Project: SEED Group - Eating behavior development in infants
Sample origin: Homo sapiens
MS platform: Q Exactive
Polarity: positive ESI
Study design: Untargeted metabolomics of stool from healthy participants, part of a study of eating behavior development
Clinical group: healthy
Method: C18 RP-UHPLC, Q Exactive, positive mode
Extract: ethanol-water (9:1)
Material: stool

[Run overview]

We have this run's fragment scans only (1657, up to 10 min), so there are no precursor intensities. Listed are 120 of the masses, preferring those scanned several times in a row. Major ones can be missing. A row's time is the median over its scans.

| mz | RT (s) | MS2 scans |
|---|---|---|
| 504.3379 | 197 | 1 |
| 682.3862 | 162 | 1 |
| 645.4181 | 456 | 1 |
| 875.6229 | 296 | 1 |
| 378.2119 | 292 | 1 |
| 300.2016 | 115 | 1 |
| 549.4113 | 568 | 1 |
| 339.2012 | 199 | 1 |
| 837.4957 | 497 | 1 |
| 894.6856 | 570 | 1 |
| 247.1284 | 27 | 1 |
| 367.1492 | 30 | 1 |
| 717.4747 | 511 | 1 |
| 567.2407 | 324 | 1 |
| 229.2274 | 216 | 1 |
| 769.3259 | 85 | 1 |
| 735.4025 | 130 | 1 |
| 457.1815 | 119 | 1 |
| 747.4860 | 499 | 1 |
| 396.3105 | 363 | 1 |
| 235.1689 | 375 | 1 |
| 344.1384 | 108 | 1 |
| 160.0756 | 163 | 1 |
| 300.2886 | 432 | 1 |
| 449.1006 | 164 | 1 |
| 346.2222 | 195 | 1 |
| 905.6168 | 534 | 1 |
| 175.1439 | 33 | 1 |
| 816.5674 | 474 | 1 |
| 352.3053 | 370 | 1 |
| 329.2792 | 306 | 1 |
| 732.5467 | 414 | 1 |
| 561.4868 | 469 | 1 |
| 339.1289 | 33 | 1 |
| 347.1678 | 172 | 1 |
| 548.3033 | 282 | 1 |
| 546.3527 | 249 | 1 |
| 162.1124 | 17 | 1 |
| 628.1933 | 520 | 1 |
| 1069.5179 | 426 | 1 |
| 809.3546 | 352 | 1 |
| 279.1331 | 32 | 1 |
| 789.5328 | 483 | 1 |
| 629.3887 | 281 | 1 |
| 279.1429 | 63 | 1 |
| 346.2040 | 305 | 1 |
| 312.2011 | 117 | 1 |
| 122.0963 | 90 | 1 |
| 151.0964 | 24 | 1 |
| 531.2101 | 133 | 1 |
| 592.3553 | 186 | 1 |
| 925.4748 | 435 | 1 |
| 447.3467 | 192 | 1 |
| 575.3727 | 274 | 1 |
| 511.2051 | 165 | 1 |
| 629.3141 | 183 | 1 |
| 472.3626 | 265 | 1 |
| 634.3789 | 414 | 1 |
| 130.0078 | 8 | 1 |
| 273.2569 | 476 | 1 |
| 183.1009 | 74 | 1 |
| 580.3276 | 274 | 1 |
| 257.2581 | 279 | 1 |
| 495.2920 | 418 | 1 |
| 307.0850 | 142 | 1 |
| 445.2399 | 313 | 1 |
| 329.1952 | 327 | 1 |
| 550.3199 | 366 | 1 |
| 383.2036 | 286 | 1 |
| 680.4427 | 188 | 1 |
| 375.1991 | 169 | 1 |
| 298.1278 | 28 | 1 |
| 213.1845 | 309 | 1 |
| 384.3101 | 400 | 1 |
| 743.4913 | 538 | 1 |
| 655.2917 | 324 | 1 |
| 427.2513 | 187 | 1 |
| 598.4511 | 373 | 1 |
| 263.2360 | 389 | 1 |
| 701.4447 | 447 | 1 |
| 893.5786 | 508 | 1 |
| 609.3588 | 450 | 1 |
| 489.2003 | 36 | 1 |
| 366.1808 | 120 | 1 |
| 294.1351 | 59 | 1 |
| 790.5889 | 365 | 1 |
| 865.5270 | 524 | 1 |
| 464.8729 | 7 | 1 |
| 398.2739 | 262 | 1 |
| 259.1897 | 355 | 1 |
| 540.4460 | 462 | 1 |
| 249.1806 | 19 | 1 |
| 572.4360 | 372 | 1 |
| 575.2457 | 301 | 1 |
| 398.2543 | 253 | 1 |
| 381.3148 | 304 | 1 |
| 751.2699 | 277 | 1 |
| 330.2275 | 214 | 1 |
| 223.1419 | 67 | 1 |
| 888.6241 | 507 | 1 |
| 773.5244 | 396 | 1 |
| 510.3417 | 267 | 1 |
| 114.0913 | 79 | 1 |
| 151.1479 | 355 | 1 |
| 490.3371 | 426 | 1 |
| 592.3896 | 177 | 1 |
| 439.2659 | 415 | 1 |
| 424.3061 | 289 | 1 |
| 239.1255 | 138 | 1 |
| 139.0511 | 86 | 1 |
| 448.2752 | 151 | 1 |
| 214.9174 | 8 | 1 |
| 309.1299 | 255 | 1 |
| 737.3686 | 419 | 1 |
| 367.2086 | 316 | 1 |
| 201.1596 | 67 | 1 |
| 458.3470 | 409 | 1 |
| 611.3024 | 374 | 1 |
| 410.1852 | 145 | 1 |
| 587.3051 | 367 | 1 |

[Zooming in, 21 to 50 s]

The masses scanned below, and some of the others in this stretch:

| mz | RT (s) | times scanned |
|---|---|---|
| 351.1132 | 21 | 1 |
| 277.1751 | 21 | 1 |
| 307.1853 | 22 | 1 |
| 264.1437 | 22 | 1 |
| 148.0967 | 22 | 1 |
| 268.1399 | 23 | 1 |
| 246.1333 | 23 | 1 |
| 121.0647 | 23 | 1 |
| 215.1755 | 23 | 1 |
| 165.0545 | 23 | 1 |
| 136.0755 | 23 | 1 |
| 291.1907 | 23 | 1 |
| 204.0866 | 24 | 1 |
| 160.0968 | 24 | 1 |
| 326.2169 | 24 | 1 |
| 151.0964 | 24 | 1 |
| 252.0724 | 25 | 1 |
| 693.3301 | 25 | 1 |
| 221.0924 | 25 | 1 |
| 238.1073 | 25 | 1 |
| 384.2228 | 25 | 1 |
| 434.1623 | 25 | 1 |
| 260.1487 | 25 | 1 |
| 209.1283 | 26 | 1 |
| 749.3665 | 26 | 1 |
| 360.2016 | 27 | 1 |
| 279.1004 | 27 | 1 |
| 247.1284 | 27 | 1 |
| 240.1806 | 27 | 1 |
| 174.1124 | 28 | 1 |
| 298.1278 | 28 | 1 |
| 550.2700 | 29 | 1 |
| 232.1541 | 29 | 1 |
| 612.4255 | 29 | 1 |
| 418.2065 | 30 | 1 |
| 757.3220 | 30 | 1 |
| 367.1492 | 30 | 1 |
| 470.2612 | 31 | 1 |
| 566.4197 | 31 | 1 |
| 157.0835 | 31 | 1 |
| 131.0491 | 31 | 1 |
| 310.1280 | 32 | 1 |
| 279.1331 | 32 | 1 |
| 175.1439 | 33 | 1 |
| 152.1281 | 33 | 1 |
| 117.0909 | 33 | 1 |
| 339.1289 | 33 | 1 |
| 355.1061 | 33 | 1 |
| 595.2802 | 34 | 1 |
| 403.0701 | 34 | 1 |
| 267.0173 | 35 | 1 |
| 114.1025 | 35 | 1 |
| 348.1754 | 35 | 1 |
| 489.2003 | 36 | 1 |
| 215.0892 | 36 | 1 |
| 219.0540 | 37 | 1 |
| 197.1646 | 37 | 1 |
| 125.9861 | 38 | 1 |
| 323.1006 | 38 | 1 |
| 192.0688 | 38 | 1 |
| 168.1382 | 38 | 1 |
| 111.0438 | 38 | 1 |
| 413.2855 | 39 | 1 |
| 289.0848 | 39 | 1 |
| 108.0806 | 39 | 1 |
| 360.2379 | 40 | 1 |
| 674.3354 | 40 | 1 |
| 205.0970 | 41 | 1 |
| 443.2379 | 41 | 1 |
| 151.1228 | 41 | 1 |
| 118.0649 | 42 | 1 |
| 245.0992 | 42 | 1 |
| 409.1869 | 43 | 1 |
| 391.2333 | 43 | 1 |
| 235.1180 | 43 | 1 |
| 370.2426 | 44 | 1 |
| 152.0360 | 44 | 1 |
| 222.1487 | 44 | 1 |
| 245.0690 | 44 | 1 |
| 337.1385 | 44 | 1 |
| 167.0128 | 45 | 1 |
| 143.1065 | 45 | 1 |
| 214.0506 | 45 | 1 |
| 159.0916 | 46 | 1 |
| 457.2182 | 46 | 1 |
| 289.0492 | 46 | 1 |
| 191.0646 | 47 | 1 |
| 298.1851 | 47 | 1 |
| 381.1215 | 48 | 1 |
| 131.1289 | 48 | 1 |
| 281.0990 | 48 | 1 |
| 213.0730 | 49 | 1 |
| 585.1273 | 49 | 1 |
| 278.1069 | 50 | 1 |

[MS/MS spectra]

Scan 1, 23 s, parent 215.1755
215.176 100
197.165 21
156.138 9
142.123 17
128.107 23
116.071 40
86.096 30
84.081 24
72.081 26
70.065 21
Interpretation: C11H23N2O2+; most likely C11H22N2O2 as [M+H]+. No structure assigned. Confidence 0.90.
Fragment ions:
  m/z 70.065 C4H8N+
  m/z 72.081 C4H10N+
  m/z 84.081 C5H10N+
  m/z 86.096 C5H12N+
  m/z 116.071 C5H10NO2+
  m/z 128.107 C7H14NO+
  m/z 142.123 C8H16NO+
  m/z 156.138 C9H18NO+
  m/z 197.165 C11H21N2O+
  m/z 215.176 C11H23N2O2+ (precursor)

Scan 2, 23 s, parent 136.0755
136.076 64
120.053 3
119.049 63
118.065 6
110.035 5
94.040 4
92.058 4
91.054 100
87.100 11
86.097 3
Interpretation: The ion is C8H10NO+. Confidence 1.00.
Fragment ions:
  m/z 91.054 C7H7+
  m/z 118.065 C8H8N+
  m/z 119.049 C8H7O+
  m/z 136.076 C8H10NO+ (precursor)

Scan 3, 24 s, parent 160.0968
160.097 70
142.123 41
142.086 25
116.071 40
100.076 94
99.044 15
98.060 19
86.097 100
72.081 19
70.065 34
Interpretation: The ion is C7H14NO3+. Confidence 1.00.
Fragment ions:
  m/z 70.065 C4H8N+
  m/z 72.081 C4H10N+
  m/z 86.097 C5H12N+
  m/z 98.060 C5H8NO+
  m/z 99.044 C5H7O2+
  m/z 100.076 C5H10NO+
  m/z 116.071 C5H10NO2+
  m/z 142.086 C7H12NO2+
  m/z 160.097 C7H14NO3+ (precursor)

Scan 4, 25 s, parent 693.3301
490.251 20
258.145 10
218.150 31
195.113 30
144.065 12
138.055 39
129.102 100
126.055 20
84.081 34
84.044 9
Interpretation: C28H49N6O14+; most likely C28H48N6O14 as [M+H]+. No structure assigned. Confidence 1.00. Class: Carboxylic acids and derivatives.
Candidates for C28H48N6O14 [M+H]+, with the chance of each:
  0.49 CC(=O)NC1C(O)OC(CO)C(O)C1OC(C)C(=O)NC(C)C(=O)NC(CCC(=O)NC(CCCCN)C(=O)NC(C)C(=O)O)C(=O)O
  0.51 none of these
Fragment ions:
  m/z 84.044 C4H6NO+
  m/z 84.081 C5H10N+
  m/z 126.055 C6H8NO2+
  m/z 129.102 C6H13N2O+
  m/z 138.055 C7H8NO2+
  m/z 144.065 C6H10NO3+
  m/z 195.113 C10H15N2O2+
  m/z 218.150 C9H20N3O3+
  m/z 258.145 C11H20N3O4+
  m/z 490.251 C20H36N5O9+

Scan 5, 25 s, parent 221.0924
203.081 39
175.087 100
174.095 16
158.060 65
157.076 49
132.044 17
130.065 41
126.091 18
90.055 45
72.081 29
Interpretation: C11H13N2O3+; most likely C11H12N2O3 as [M+H]+. No structure assigned. Confidence 0.89.
Candidates for C11H12N2O3 [M+H]+, with the chance of each:
  0.38 Oxindolylalanine, NC(CC1C(=O)Nc2ccccc21)C(=O)O
  0.06 2-amino-3-(3-hydroxyindol-3-yl)propanoic acid, NC(CC1(O)C=Nc2ccccc21)C(=O)O
  0.04 O=CC1CC2(O)c3ccccc3NC2(O)N1
  0.52 none of these
Fragment ions:
  m/z 90.055 C3H8NO2+
  m/z 130.065 C9H8N+
  m/z 132.044 C8H6NO+
  m/z 157.076 C10H9N2+
  m/z 158.060 C10H8NO+
  m/z 175.087 C10H11N2O+
  m/z 203.081 C11H11N2O2+

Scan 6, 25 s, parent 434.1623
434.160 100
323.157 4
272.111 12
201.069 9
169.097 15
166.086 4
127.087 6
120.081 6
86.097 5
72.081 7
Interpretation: Mass differences fit C6H10O5 to 272.111. By mass alone: 169.097 C8H13N2O2+, 127.087 C6H11N2O+, 120.081 C8H10N+, 86.097 C5H12N+, 72.081 C4H10N+. Commonly read as 120.081 (phenylalanine immonium), 86.097 (leucine or isoleucine immonium), though other structures fit.

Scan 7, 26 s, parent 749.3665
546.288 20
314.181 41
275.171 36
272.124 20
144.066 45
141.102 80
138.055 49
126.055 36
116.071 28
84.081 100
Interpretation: Mass differences fit C8H13NO5 to 546.288. By mass alone: 144.066 C6H10NO3+, 141.102 C7H13N2O+, 138.055 C7H8NO2+, 126.055 C6H8NO2+, 116.071 C5H10NO2+, 84.081 C5H10N+. Commonly read as 84.081 (lysine or pipecolate immonium), though other structures fit.

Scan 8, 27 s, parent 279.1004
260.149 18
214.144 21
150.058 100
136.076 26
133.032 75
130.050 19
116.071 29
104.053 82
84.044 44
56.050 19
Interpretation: Level 3: C10H18N2O5S | [M+H]+ | gamma-Glutamylmethionine or isomer | CSCCC(NC(=O)CCC(N)C(=O)O)C(=O)O. (Carboxylic acids and derivatives).
Fragment ions:
  m/z 56.050 C3H6N+
  m/z 84.044 C4H6NO+
  m/z 104.053 C4H10NS+
  m/z 130.050 C5H8NO3+
  m/z 133.032 C5H9O2S+
  m/z 150.058 C5H12NO2S+

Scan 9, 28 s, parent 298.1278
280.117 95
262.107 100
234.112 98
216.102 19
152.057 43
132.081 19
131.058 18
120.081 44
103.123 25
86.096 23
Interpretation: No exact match. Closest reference: a known compound, O=CC(NC(Cc1ccccc1)C(=O)O)C(O)C(O)C(O)CO ([M+H]+ 328.1391), shifted by -30.0106 (-CH2O). That gives C14H19NO6 ([M+H]+). The scaffold is a hypothesis.
Fragment ions:
  m/z 120.081 C8H10N+
  m/z 132.081 C9H10N+
  m/z 216.102 C13H14NO2+
  m/z 234.112 C13H16NO3+
  m/z 262.107 C14H16NO4+
  m/z 280.117 C14H18NO5+

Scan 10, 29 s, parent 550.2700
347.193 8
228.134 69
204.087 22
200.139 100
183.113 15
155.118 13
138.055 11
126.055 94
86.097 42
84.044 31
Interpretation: C22H40N5O11+; most likely C22H39N5O11 as [M+H]+. No structure assigned. Confidence 0.99.
Candidates for C22H39N5O11 [M+H]+, with the chance of each:
  0.07 CC(=O)NC1C(OC(C)C(NC(=O)C(CC(C)C)NC(=O)C(N)CC(N)=O)C(=O)O)OC(CO)C(O)C1O (in silico)
  0.07 CC(=O)NC1C(NC(=O)CC(N)C(=O)NC(CC(C)C)C(=O)NC(C(=O)O)C(C)O)OC(CO)C(O)C1O (in silico)
  0.03 CCC(C)C(NC(=O)C(N)CC(N)=O)C(=O)NC(C(=O)O)C(C)OC1OC(CO)C(O)C(O)C1NC(C)=O (in silico)
  0.83 none of these
Fragment ions:
  m/z 84.044 C4H6NO+
  m/z 86.097 C5H12N+
  m/z 126.055 C6H8NO2+
  m/z 138.055 C7H8NO2+
  m/z 155.118 C8H15N2O+
  m/z 183.113 C9H15N2O2+
  m/z 200.139 C9H18N3O2+
  m/z 204.087 C8H14NO5+
  m/z 228.134 C10H18N3O3+
  m/z 347.193 C14H27N4O6+

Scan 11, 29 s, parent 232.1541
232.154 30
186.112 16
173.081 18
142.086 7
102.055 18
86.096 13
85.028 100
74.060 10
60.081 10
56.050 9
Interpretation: CAR 4:0, C11H21NO4, [M+H]+; acylcarnitine by its class-specific fragments. The spectrum gives chain length, not branching or attachment site.
Fragment ions:
  m/z 56.050 C3H6N+
  m/z 60.081 C3H10N+
  m/z 74.060 C3H8NO+
  m/z 85.028 C4H5O2+
  m/z 86.096 C5H12N+
  m/z 102.055 C4H8NO2+
  m/z 142.086 C7H12NO2+
  m/z 173.081 C8H13O4+
  m/z 186.112 C9H16NO3+
  m/z 232.154 C11H22NO4+ (precursor)

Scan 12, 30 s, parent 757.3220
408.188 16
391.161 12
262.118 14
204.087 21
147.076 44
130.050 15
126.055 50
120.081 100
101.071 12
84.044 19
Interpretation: C32H49N6O15+; most likely C32H48N6O15 as [M+H]+. No structure assigned. Confidence 0.99. Class: Polypeptides.
Fragment ions:
  m/z 84.044 C4H6NO+
  m/z 101.071 C4H9N2O+
  m/z 120.081 C8H10N+
  m/z 126.055 C6H8NO2+
  m/z 130.050 C5H8NO3+
  m/z 147.076 C5H11N2O3+
  m/z 204.087 C8H14NO5+
  m/z 262.118 C13H16N3O3+

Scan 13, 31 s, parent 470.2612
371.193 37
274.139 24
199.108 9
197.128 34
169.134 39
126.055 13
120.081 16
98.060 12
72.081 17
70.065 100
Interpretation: C21H36N5O7+; most likely C21H35N5O7 as [M+H]+. No structure assigned. Confidence 0.99. Class: Polypeptides.
Candidates for C21H35N5O7 [M+H]+, with the chance of each:
  0.22 CC(C)C(N)C(=O)N1CCCC1C(=O)N1CCCC1C(=O)NC(C(=O)NCC(=O)O)C(C)O (in silico)
  0.78 none of these
Fragment ions:
  m/z 70.065 C4H8N+
  m/z 72.081 C4H10N+
  m/z 98.060 C5H8NO+
  m/z 120.081 C8H10N+
  m/z 126.055 C6H8NO2+
  m/z 169.134 C9H17N2O+
  m/z 197.128 C10H17N2O2+
  m/z 199.108 C9H15N2O3+
  m/z 274.139 C11H20N3O5+
  m/z 371.193 C16H27N4O6+

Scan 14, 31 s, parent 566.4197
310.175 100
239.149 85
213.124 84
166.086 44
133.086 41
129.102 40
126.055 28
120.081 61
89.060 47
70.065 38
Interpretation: By mass alone: 120.081 C8H10N+, 89.060 C4H9O2+, 70.065 C4H8N+. Commonly read as 120.081 (phenylalanine immonium), 89.060 (polyethylene glycol unit), 70.065 (proline immonium), though other structures fit.

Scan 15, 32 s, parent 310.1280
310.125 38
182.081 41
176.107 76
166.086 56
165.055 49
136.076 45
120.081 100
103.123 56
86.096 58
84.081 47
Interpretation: C15H20NO6+; most likely C15H19NO6 as [M+H]+. No structure assigned. Confidence 0.80. Class: Carboxylic acids and derivatives.
Fragment ions:
  m/z 84.081 C5H10N+
  m/z 86.096 C5H12N+
  m/z 120.081 C8H10N+
  m/z 136.076 C8H10NO+
  m/z 165.055 C9H9O3+
  m/z 166.086 C9H12NO2+
  m/z 176.107 C11H14NO+
  m/z 182.081 C9H12NO3+
  m/z 310.125 C15H20NO6+ (precursor)

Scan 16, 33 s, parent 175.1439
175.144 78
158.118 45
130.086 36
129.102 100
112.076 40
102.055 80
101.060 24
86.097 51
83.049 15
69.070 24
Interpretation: C8H19N2O2+; most likely C8H18N2O2 as [M+H]+. No structure assigned. Confidence 0.73.
Candidates for C8H18N2O2 [M+H]+, with the chance of each:
  0.13 ethyl N-(5-aminopentyl)carbamate, CCOC(=O)NCCCCCN
  0.07 CC(O)C(=O)NCCCCCN (in silico)
  0.80 none of these
Fragment ions:
  m/z 69.070 C5H9+
  m/z 83.049 C5H7O+
  m/z 86.097 C5H12N+
  m/z 101.060 C5H9O2+
  m/z 102.055 C4H8NO2+
  m/z 112.076 C6H10NO+
  m/z 129.102 C6H13N2O+
  m/z 130.086 C6H12NO2+
  m/z 158.118 C8H16NO2+
  m/z 175.144 C8H19N2O2+ (precursor)

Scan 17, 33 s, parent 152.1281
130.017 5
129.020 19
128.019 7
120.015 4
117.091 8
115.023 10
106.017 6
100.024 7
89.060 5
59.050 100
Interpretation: C6H18NO3+; most likely C6H14O3 as [M+NH4]+. No structure assigned. Confidence 0.95. Class: Organooxygen compounds.
Candidates for C6H14O3 [M+NH4]+, with the chance of each:
  0.12 poly(propylene glycol) macromolecule, CC(O)COC(C)CO
  0.07 1,1'-oxydi-2-propanol, CC(O)COCC(C)O
  0.81 none of these
Fragment ions:
  m/z 59.050 C3H7O+
  m/z 89.060 C4H9O2+
  m/z 117.091 C6H13O2+

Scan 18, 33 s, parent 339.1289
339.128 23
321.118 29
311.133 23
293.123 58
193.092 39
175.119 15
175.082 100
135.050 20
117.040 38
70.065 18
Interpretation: Best ion formula, uncertain: C14H19N4O6+. Confidence 0.53.
Fragment ions:
  m/z 70.065 C4H8N+
  m/z 175.082 C5H11N4O3+
  m/z 175.119 C6H15N4O2+
  m/z 193.092 C5H13N4O4+
  m/z 293.123 C13H17N4O4+
  m/z 311.133 C13H19N4O5+
  m/z 321.118 C14H17N4O5+
  m/z 339.128 C14H19N4O6+ (precursor)

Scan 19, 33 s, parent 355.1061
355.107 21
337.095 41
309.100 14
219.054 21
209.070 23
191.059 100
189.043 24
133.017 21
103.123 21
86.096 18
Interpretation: Best ion formula, uncertain: C17H15F4N2O2+.

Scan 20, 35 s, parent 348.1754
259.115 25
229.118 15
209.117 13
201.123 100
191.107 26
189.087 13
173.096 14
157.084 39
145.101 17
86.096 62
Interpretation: Best ion formula, uncertain: C14H26N3O7+. Confidence 0.55.
Candidates for C14H25N3O7 [M+H]+, with the chance of each:
  0.15 Asp-Leu-Thr, CC(C)CC(NC(=O)C(N)CC(=O)O)C(=O)NC(C(=O)O)C(C)O
  0.08 Leu-Asp-Thr, CC(C)CC(N)C(=O)NC(CC(=O)O)C(=O)NC(C(=O)O)C(C)O
  0.06 Asp-Ile-Thr, CCC(C)C(NC(=O)C(N)CC(=O)O)C(=O)NC(C(=O)O)C(C)O
  0.04 Ile-Asp-Thr, CCC(C)C(N)C(=O)NC(CC(=O)O)C(=O)NC(C(=O)O)C(C)O
  0.67 none of these
Fragment ions:
  m/z 86.096 C5H12N+
  m/z 145.101 C11H13+
  m/z 173.096 C12H13O+
  m/z 189.087 C7H13N2O4+
  m/z 191.107 C12H15O2+
  m/z 201.123 C9H17N2O3+
  m/z 209.117 C12H17O3+
  m/z 229.118 C10H17N2O4+
  m/z 259.115 C10H17N3O5+•

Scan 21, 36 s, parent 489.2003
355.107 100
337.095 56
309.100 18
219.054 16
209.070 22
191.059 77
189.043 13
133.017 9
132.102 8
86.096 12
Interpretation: By mass alone: 132.102 C6H14NO2+, 86.096 C5H12N+.

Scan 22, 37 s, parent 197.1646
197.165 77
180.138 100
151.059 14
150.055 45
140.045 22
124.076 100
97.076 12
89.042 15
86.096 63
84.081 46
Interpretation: The ion is C11H21N2O+. Confidence 0.95.
Fragment ions:
  m/z 84.081 C5H10N+
  m/z 86.096 C5H12N+
  m/z 97.076 C5H9N2+
  m/z 124.076 C7H10NO+
  m/z 180.138 C11H18NO+
  m/z 197.165 C11H21N2O+ (precursor)

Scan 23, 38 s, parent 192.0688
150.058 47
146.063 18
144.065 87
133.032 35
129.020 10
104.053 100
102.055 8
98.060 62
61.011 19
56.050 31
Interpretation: [M+H]+, C7H13NO3S, C(CCSC)(N=C(C)O)C(=O)O, N-acetyl-dl-methionine [level 2] The isomer CCCC(=O)NC(CS)C(=O)O fits about as well. Belongs to Organic acids and derivatives > Carboxylic acids and derivatives.
Fragment ions:
  m/z 56.050 C3H6N+
  m/z 61.011 C2H5S+
  m/z 98.060 C5H8NO+
  m/z 102.055 C4H8NO2+
  m/z 104.053 C4H10NS+
  m/z 133.032 C5H9O2S+
  m/z 144.065 C6H10NO3+
  m/z 146.063 C6H12NOS+
  m/z 150.058 C5H12NO2S+

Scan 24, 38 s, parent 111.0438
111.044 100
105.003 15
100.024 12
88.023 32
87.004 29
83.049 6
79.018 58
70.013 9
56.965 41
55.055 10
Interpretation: The ion is C6H7O2+. This ion alone may not settle the call.

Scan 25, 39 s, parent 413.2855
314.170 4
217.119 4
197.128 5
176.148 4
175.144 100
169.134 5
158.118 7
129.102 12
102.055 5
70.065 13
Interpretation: By mass alone: 158.118 C8H16NO2+, 129.102 C6H13N2O+, 102.055 C4H8NO2+, 70.065 C4H8N+. Candidate ion formulas, none certain: C18H41N2O8+, score 0.21.

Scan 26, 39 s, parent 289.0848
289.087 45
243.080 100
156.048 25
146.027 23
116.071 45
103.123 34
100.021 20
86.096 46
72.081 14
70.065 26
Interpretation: C11H17N2O5S+; most likely C11H16N2O5S as [M+H]+. No structure assigned. Confidence 0.91. Class: Carboxylic acids and derivatives.
Candidates for C11H16N2O5S [M+H]+, with the chance of each:
  0.12 O=C(O)C1CSCC(C(=O)N2CCCC2C(=O)O)N1 (in silico)
  0.88 none of these
Fragment ions:
  m/z 70.065 C4H8N+
  m/z 72.081 C4H10N+
  m/z 86.096 C5H12N+
  m/z 100.021 C4H6NS+
  m/z 116.071 C5H10NO2+
  m/z 146.027 C5H8NO2S+
  m/z 156.048 C7H10NOS+
  m/z 243.080 C10H15N2O3S+
  m/z 289.087 C11H17N2O5S+ (precursor)

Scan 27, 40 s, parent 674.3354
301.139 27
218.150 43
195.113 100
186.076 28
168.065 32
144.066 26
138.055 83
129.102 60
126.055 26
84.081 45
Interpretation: C28H48N7O12+; most likely C28H47N7O12 as [M+H]+. No structure assigned. Confidence 0.89. Class: Carboxylic acids and derivatives.
Candidates, with the chance of each:
  0.15 CC(=O)NC1C2OCC(O2)C(O)C1OC(C)C(=O)NC(C)C(=O)NC(CCC(=O)NC(CCCCN)C(=O)NC(C)C(=O)O)C(N)=O as [M+H]+ (in silico)
  0.06 CC(=O)NC1C(O)OC(CO)C(O)C1OC(C)C(=O)NC(C)C(=O)NC(CCC(=O)NC(CCCCN)C(=O)NC(C)C(=O)O)C(N)=O as [M+H-H2O]+
  0.79 none of these
Fragment ions:
  m/z 84.081 C5H10N+
  m/z 126.055 C6H8NO2+
  m/z 129.102 C6H13N2O+
  m/z 138.055 C7H8NO2+
  m/z 144.066 C6H10NO3+
  m/z 168.065 C8H10NO3+
  m/z 186.076 C8H12NO4+
  m/z 195.113 C10H15N2O2+
  m/z 218.150 C9H20N3O3+

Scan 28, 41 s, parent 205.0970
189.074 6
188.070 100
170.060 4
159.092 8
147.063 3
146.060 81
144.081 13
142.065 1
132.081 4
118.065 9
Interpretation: Putatively Tryptophan (C11H12N2O2, [M+H]+): NC(Cc1c[nH]c2ccccc12)C(=O)O Alternative with the same formula: O=C(O)CNCc1c[nH]c2ccccc12. Belongs to Organoheterocyclic compounds > Indoles and derivatives.
Fragment ions:
  m/z 118.065 C8H8N+
  m/z 132.081 C9H10N+
  m/z 142.065 C10H8N+
  m/z 144.081 C10H10N+
  m/z 146.060 C9H8NO+
  m/z 159.092 C10H11N2+
  m/z 170.060 C11H8NO+
  m/z 188.070 C11H10NO2+

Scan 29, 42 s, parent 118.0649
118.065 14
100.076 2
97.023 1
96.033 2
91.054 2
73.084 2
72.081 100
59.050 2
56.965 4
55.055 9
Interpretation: The ion is C8H8N+. Possibly formed in the source. Some main peaks are unassigned, so the spectrum may be mixed.

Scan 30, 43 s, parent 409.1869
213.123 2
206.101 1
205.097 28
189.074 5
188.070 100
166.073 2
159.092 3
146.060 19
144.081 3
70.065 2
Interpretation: Appears at about the same time as scan 28, and together they fit one molecule, C11H12N2O2, as [M+H]+ there and [2M+H]+ here. So this ion is probably C22H25N4O4+.
Fragment ions:
  m/z 146.060 C9H8NO+
  m/z 188.070 C11H10NO2+
  m/z 205.097 C11H13N2O2+

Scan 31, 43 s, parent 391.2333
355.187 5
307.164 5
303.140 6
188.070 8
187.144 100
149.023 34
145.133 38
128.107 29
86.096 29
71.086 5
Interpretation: Best ion formula, uncertain: C20H31N4O4+. Confidence 0.51.
Fragment ions:
  m/z 71.086 C5H11+
  m/z 86.096 C5H12N+
  m/z 128.107 C7H14NO+
  m/z 145.133 C7H17N2O+
  m/z 149.023 C8H5O3+
  m/z 187.144 C9H19N2O2+
  m/z 188.070 C11H10NO2+
  m/z 307.164 C16H23N2O4+

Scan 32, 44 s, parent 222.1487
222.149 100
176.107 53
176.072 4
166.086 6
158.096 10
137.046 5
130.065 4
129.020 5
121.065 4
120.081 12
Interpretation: The ion is C13H20NO2+. Confidence 0.97.
Fragment ions:
  m/z 120.081 C8H10N+
  m/z 121.065 C8H9O+
  m/z 158.096 C11H12N+
  m/z 166.086 C9H12NO2+
  m/z 176.107 C11H14NO+
  m/z 222.149 C13H20NO2+ (precursor)

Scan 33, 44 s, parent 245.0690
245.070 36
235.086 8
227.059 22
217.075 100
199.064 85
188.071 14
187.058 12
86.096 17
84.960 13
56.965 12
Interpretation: Reads as metal adduct ion. Confidence 0.62.

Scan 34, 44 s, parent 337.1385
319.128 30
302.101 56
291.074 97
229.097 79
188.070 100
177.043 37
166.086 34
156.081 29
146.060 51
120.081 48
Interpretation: C16H21N2O6+; most likely C16H20N2O6 as [M+H]+. No structure assigned. Confidence 0.95.
Fragment ions:
  m/z 120.081 C8H10N+
  m/z 146.060 C9H8NO+
  m/z 156.081 C11H10N+
  m/z 166.086 C9H12NO2+
  m/z 188.070 C11H10NO2+
  m/z 229.097 C13H13N2O2+
  m/z 291.074 C14H13NO6+•
  m/z 302.101 C16H16NO5+
  m/z 319.128 C16H19N2O5+

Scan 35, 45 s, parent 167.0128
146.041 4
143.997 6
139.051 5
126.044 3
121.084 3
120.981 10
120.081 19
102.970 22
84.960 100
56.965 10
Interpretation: Reads as calcium adduct ion (CaC5H7N2O2+). Confidence 0.86.

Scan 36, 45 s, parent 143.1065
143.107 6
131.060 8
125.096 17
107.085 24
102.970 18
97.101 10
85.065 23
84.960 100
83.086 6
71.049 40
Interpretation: The ion is C8H15O2+. Some main peaks are unassigned, so the spectrum may be mixed.

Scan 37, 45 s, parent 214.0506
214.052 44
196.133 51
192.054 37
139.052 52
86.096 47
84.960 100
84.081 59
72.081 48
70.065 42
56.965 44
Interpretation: Not annotated.

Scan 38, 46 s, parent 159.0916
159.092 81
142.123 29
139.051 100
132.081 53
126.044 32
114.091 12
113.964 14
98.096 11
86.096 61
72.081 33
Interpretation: Best ion formula, uncertain: C10H11N2+. This scan alone may not settle the call. Some main peaks are unassigned, so the spectrum may be mixed.

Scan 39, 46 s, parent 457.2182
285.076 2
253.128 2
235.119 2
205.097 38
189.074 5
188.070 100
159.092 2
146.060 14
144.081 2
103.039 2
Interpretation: Best ion formula, uncertain: C21H33N2O9+. This scan alone may not settle the call. Confidence 0.73.
Fragment ions:
  m/z 146.060 C9H8NO+
  m/z 188.070 C11H10NO2+
  m/z 205.097 C11H13N2O2+

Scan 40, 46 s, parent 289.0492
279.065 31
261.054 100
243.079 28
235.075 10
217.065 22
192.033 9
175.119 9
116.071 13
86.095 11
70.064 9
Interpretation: Mass differences fit CO to 261.054. By mass alone: 116.071 C5H10NO2+, 70.064 C4H8N+.

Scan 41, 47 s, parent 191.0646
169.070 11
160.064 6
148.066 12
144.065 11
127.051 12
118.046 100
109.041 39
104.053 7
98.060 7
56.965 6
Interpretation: By mass alone: 144.065 C6H10NO3+.

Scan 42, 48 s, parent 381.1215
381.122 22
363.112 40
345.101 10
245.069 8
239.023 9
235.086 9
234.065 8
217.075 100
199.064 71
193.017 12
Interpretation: Mass differences fit H2O to 363.112, 2 H2O to 345.101. Candidate ion formulas, none certain: C16H21N4O5S+, score 0.15.

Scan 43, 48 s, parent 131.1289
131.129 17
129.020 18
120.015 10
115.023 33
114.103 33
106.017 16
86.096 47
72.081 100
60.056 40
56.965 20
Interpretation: [M+H]+ of C5H14N4, probably Agmatine, N=C(N)NCCCCN. Confidence 0.71. Class: Organonitrogen compounds.
Candidates for C5H14N4 [M+H]+, with the chance of each:
  0.71 Agmatine, N=C(N)NCCCCN
  0.03 2-(3-aminobutyl)guanidine, CC(N)CCN=C(N)N
  0.26 none of these
Fragment ions:
  m/z 72.081 C4H10N+ from *CCCCN
  m/z 114.103 C5H12N3+
  m/z 131.129 C5H15N4+ (precursor)

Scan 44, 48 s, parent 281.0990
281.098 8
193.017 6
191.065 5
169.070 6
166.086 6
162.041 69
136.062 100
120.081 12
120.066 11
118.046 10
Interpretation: Tentatively 3-hydroxy-2-(7H-purin-6-ylcarbamoylamino)butanoic acid, CC(O)C(NC(=O)Nc1ncnc2nc[nH]c12)C(=O)O (C10H12N6O4, [M+H]+). Confidence 0.62.
Candidates for C10H12N6O4 [M+H]+, with the chance of each:
  0.62 3-hydroxy-2-(7H-purin-6-ylcarbamoylamino)butanoic acid, CC(O)C(NC(=O)Nc1ncnc2nc[nH]c12)C(=O)O
  0.38 none of these
Fragment ions:
  m/z 120.066 C4H10NO3+
  m/z 136.062 C5H6N5+
  m/z 162.041 C6H4N5O+
  m/z 281.098 C10H13N6O4+ (precursor)

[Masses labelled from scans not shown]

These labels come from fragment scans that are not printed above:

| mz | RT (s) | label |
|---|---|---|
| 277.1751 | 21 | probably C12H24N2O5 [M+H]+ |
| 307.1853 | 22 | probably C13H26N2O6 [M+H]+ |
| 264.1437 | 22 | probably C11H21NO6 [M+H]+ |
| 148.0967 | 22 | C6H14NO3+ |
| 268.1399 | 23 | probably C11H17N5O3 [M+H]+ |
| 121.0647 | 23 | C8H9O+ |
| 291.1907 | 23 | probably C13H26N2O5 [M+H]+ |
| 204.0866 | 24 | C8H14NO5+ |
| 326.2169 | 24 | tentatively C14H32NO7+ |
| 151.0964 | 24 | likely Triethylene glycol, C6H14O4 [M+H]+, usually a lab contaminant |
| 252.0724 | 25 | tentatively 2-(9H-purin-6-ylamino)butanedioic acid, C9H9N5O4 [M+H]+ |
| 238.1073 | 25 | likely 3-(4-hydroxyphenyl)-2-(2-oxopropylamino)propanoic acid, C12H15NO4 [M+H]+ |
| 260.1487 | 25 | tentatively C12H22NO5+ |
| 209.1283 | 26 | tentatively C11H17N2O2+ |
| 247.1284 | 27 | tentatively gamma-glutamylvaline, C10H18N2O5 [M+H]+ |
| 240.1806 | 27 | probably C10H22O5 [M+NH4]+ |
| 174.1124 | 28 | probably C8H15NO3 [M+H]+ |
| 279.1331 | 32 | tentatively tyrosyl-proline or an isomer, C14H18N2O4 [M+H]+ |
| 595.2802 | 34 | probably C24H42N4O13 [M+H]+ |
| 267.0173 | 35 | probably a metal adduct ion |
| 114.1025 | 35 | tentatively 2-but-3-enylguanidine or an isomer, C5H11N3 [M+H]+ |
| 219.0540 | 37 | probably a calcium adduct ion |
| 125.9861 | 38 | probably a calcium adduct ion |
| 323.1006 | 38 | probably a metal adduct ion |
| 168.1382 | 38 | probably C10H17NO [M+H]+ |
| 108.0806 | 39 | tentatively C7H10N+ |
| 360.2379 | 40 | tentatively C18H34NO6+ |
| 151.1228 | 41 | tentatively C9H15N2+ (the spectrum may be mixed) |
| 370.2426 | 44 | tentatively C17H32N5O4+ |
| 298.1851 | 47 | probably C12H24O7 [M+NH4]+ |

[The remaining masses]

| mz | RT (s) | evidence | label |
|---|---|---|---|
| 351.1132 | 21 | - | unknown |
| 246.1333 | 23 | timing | probably [M+H-H2O]+ of the molecule that gives 264.1437 (C11H21NO6) |
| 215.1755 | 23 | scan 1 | probably C11H22N2O2 [M+H]+ |
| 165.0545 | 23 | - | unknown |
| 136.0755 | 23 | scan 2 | C8H10NO+ |
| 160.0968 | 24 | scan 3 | C7H14NO3+ |
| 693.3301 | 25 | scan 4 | probably C28H48N6O14 [M+H]+ |
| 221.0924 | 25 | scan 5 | probably C11H12N2O3 [M+H]+ |
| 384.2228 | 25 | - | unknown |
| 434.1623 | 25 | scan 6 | unknown |
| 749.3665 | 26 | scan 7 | unknown |
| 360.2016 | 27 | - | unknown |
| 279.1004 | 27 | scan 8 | tentatively gamma-Glutamylmethionine or an isomer, C10H18N2O5S [M+H]+ |
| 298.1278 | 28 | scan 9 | probably C14H19NO6 [M+H]+ |
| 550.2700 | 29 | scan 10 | probably C22H39N5O11 [M+H]+ |
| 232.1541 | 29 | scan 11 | CAR 4:0, C11H21NO4 [M+H]+ |
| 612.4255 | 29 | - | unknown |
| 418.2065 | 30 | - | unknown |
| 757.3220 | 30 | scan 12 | probably C32H48N6O15 [M+H]+ |
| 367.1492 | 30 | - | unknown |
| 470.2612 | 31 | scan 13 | probably C21H35N5O7 [M+H]+ |
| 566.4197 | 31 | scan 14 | unknown |
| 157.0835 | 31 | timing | probably [M+Na]+ of the molecule that gives 152.1281 (C6H14O3) |
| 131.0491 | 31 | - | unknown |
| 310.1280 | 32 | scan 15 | probably C15H19NO6 [M+H]+ |
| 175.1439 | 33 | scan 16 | probably C8H18N2O2 [M+H]+ |
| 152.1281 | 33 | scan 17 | probably C6H14O3 [M+NH4]+ |
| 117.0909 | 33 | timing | probably [M+H-H2O]+ of the molecule that gives 152.1281 (C6H14O3) |
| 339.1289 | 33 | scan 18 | tentatively C14H19N4O6+ |
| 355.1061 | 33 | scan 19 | tentatively C17H15F4N2O2+ |
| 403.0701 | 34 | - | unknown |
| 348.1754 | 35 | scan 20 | tentatively C14H26N3O7+ |
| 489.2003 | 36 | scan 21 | unknown |
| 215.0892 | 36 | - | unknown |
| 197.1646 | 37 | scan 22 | C11H21N2O+ |
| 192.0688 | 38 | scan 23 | putatively N-acetyl-dl-methionine or an isomer, C7H13NO3S [M+H]+ |
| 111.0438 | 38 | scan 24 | probably C6H7O2+ |
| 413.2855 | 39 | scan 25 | unknown |
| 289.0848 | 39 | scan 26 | probably C11H16N2O5S [M+H]+ |
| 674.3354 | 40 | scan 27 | probably C28H47N7O12 [M+H]+ |
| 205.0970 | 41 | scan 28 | putatively Tryptophan or an isomer, C11H12N2O2 [M+H]+ |
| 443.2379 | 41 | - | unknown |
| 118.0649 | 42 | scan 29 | probably C8H8N+ (the spectrum may be mixed) |
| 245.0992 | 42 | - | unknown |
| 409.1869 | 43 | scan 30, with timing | probably [2M+H]+ of the molecule that gives 205.0970 (putatively Tryptophan or an isomer) |
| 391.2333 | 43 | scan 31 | tentatively C20H31N4O4+ |
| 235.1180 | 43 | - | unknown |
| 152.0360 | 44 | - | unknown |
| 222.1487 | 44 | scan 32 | C13H20NO2+ |
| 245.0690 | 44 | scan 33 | probably a metal adduct ion |
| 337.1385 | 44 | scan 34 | probably C16H20N2O6 [M+H]+ |
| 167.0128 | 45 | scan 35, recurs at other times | probably a calcium adduct ion (perhaps background, or a peak's tail) |
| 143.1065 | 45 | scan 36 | probably C8H15O2+ (the spectrum may be mixed) |
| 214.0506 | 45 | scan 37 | unknown |
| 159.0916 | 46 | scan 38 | tentatively C10H11N2+ (the spectrum may be mixed) |
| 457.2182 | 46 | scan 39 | tentatively C21H33N2O9+ |
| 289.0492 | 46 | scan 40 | unknown |
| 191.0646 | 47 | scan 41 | unknown |
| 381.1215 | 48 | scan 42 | unknown |
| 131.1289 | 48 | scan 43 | likely Agmatine, C5H14N4 [M+H]+ |
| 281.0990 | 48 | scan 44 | tentatively 3-hydroxy-2-(7H-purin-6-ylcarbamoylamino)butanoic acid, C10H12N6O4 [M+H]+ |
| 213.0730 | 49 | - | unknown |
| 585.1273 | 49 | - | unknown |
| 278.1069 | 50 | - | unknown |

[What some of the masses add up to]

- At 22 s, 2 masses probably come from one molecule, C11H21NO6: 264.1437 [M+H]+ and 246.1333 [M+H-H2O]+.
- At 33 s, 3 masses probably come from one molecule, C6H14O3: 152.1281 [M+NH4]+, 157.0835 [M+Na]+ and 117.0909 [M+H-H2O]+.
- At 41 s, 2 masses probably come from one molecule, putatively Tryptophan or an isomer (C11H12N2O2): 205.0970 [M+H]+ and 409.1869 [2M+H]+.